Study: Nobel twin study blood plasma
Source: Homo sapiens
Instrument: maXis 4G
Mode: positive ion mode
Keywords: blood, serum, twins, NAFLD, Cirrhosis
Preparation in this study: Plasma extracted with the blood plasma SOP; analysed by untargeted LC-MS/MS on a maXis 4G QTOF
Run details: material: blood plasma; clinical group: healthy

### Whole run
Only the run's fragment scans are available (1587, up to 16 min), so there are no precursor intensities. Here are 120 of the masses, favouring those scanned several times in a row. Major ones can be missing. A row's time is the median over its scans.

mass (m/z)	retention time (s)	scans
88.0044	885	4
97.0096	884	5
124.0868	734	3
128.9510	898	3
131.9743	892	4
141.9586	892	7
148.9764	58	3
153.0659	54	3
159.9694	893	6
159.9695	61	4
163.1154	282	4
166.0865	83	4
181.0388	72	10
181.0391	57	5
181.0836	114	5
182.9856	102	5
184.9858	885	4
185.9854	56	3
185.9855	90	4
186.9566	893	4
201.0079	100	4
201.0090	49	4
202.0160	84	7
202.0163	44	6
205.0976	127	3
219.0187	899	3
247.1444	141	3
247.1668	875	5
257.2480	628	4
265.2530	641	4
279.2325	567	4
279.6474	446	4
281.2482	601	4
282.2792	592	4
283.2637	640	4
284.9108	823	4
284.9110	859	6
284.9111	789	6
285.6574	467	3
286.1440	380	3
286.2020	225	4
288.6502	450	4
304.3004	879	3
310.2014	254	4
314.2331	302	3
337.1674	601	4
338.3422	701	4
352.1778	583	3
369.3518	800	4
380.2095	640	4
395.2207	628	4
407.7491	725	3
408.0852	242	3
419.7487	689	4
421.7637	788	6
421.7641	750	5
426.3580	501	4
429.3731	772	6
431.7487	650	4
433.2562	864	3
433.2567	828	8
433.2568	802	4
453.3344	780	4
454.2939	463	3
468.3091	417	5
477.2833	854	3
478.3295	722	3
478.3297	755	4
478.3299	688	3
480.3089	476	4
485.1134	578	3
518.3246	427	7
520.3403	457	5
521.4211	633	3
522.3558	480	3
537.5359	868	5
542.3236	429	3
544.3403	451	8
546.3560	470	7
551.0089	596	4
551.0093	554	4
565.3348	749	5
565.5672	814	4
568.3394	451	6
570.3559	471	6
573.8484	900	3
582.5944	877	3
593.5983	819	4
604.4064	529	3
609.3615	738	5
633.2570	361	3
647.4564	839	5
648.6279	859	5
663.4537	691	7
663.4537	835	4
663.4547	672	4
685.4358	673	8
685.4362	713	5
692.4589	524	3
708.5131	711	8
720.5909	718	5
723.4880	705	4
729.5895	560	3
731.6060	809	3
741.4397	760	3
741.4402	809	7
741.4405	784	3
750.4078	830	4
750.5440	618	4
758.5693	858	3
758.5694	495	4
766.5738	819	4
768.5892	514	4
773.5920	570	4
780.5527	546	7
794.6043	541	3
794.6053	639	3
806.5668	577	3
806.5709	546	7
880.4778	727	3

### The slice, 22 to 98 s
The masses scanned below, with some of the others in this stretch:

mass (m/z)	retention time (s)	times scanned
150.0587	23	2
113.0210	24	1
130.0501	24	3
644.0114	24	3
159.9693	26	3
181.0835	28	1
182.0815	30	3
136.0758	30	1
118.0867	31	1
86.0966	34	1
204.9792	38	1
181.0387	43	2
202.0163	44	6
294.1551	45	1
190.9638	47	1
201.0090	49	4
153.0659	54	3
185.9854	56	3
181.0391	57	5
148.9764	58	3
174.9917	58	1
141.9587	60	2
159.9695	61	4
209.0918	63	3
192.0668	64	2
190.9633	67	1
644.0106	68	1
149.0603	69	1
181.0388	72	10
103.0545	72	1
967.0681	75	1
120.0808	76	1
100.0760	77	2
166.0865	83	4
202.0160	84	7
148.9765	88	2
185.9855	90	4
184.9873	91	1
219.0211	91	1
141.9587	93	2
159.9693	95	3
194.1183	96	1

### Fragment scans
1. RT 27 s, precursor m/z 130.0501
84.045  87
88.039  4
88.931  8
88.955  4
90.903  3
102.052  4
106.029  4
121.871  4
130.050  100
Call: The ion is C5H8NO3+.
Peak formulas, by exact mass: 130.050: precursor | 88.039: C3H6NO2+ | 84.045: C4H6NO+
Structure candidates, most likely first: 1-Pyrroline-4-hydroxy-2-carboxylate, O=C(O)C1=NCC(O)C1 as [M+H]+: 0.12 | glutamic acid, NC(CCC(=O)O)C(=O)O as [M+H-H2O]+: 0.06 | Pyroglutamic acid, O=C1CCC(C(=O)O)N1 as [M+H]+: 0.05 | other: 0.77

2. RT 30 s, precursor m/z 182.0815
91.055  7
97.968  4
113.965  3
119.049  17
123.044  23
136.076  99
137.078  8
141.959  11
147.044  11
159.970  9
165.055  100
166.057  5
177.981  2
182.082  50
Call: [M+H]+ of Tyrosine (C9H11NO3); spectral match. NC(Cc1ccc(O)cc1)C(=O)O.
Peak formulas, by exact mass: 182.082: precursor | 165.055: C9H9O3+ | 147.044: C9H7O2+ | 136.076: C8H10NO+ | 123.044: C7H7O2+ | 119.049: C8H7O+ | 91.055: C7H7+

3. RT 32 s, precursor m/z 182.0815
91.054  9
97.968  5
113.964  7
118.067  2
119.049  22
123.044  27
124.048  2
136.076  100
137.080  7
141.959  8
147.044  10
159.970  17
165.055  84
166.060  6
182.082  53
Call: The ion is C9H12NO3+.
Peak formulas, by exact mass: 182.082: precursor | 165.055: C9H9O3+ | 147.044: C9H7O2+ | 136.076: C8H10NO+ | 123.044: C7H7O2+ | 119.049: C8H7O+ | 91.054: C7H7+

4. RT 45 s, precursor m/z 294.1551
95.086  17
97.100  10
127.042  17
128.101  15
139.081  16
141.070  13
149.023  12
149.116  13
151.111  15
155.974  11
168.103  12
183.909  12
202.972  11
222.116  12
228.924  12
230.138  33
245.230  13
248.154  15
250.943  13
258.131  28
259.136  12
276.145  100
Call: The ion is C12H24NO7+.
Peak formulas, by exact mass: 276.145: C12H22NO6+ | 230.138: C11H20NO4+ | 151.111: C10H15O+ | 149.116: C7H17O3+ | 149.023: C8H5O3+ | 141.070: C11H9+ | 127.042: C9H5N+• | 95.086: C7H11+

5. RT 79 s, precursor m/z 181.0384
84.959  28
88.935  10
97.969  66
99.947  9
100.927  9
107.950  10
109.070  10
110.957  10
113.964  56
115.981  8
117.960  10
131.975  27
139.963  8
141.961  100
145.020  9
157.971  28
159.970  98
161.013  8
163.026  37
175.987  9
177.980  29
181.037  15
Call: Reads as inorganic or metal-containing ion.

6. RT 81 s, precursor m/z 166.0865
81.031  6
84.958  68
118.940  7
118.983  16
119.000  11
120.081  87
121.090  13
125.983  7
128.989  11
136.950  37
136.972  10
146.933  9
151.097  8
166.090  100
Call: Neutral losses: CH2O2 to 120.081.

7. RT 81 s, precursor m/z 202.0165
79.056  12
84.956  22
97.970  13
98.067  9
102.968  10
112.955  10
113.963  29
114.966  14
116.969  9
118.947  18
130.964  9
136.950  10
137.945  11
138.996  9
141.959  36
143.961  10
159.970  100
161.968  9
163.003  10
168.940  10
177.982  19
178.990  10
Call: Tentative composition C7H8NO4S+. This scan alone may not settle the call.

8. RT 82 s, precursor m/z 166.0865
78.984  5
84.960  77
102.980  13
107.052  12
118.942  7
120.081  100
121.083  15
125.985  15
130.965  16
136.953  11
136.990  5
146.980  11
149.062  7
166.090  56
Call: Neutral losses: CH2O2 to 120.081.

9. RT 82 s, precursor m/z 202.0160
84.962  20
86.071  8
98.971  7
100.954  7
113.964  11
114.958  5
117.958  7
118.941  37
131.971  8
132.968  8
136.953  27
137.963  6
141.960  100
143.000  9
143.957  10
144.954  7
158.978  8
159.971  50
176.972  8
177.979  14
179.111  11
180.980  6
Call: Reads as inorganic or metal-containing ion.

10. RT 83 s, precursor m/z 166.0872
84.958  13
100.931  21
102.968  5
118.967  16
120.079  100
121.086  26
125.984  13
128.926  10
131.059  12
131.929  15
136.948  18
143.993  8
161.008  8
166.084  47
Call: The ion is C9H12NO2+. This scan alone may not settle the call.

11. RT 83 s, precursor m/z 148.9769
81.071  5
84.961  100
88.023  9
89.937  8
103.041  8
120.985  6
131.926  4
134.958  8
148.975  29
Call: Reads as inorganic or metal-containing ion.

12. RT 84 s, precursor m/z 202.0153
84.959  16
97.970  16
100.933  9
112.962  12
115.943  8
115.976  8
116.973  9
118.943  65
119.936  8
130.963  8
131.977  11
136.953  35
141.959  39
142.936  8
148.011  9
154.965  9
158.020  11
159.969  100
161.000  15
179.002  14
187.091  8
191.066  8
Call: Reads as inorganic or metal-containing ion.

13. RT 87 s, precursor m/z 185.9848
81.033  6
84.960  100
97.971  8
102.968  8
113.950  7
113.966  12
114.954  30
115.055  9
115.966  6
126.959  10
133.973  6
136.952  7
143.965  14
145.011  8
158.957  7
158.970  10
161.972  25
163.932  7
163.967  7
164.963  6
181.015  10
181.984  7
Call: Reads as inorganic or metal-containing ion.

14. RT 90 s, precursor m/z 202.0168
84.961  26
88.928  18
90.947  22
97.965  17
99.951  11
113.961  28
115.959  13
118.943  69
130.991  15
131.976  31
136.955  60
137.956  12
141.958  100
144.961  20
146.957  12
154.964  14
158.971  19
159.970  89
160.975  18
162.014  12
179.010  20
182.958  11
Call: Reads as inorganic or metal-containing ion.

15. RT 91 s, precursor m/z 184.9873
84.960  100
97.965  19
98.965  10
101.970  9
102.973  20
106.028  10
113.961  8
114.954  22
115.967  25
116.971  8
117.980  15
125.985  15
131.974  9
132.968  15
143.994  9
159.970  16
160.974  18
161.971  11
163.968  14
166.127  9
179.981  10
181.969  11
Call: Reads as inorganic or metal-containing ion.

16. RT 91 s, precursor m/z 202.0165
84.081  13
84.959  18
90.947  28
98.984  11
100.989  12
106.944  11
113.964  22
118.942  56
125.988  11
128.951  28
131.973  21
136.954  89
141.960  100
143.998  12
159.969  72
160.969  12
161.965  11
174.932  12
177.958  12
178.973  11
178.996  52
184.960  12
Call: Reads as inorganic or metal-containing ion.

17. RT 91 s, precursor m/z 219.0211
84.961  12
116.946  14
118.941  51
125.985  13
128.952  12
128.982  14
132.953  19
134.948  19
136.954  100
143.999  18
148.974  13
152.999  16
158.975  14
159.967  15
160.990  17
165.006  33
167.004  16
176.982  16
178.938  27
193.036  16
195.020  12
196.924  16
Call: Reads as inorganic or metal-containing ion.

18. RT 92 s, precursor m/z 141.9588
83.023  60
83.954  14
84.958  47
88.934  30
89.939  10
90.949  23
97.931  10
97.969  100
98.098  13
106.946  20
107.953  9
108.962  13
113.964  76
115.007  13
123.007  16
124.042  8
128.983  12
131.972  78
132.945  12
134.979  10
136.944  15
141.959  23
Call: Reads as inorganic or metal-containing ion.

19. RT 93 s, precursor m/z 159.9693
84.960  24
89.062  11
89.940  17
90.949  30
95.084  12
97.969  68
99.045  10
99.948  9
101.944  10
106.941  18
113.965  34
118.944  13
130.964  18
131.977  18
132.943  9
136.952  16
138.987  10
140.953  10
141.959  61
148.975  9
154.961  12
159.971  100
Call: Tentative composition C4H2NO4S+. This scan alone may not settle the call.

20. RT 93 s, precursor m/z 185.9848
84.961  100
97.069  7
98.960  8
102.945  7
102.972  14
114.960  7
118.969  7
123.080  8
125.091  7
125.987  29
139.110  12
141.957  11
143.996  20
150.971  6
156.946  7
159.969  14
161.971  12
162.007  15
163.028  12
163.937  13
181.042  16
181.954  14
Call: Reads as inorganic or metal-containing ion.

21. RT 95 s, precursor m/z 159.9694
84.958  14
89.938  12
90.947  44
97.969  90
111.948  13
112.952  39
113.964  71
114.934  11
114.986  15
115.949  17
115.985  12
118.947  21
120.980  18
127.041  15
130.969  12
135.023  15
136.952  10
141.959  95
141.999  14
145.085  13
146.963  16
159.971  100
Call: Reads as inorganic or metal-containing ion.

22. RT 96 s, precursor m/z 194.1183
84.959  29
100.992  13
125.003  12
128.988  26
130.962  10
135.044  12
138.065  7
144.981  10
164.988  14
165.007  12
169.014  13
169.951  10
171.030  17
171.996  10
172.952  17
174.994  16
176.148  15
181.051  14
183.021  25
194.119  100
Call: Tentative composition C11H16NO2+. This scan alone may not settle the call. Some main peaks are unassigned, so the spectrum may be mixed.

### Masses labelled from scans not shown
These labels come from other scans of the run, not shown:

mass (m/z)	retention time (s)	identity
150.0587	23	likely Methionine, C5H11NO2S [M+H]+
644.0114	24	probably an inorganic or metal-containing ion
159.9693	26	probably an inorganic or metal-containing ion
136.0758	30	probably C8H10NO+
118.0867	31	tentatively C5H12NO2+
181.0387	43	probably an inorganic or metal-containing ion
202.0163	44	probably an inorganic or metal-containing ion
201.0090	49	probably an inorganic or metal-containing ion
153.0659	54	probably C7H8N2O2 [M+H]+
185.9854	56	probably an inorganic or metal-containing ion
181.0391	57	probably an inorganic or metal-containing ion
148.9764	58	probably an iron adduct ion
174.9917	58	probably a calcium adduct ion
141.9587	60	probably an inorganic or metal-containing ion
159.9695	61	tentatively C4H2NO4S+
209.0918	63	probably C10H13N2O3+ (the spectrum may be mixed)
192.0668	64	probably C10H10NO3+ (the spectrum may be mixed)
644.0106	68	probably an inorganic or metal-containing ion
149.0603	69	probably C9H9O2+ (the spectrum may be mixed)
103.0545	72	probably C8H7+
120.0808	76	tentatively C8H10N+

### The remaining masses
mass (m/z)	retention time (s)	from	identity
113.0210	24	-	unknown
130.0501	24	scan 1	C5H8NO3+
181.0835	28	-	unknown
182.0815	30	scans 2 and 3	putatively Tyrosine, C9H11NO3 [M+H]+
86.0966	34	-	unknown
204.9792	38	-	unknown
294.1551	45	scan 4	C12H24NO7+
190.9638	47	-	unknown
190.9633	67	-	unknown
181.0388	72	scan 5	probably an inorganic or metal-containing ion
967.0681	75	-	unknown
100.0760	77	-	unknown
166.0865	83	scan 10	probably C9H12NO2+
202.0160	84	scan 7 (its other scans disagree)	tentatively C7H8NO4S+
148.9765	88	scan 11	probably an inorganic or metal-containing ion
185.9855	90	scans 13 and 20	probably an inorganic or metal-containing ion
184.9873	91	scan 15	probably an inorganic or metal-containing ion
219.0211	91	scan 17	probably an inorganic or metal-containing ion
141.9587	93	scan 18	probably an inorganic or metal-containing ion
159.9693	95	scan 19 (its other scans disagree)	tentatively C4H2NO4S+
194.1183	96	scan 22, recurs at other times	tentatively C11H16NO2+ (the spectrum may be mixed) (perhaps background, or a peak's tail)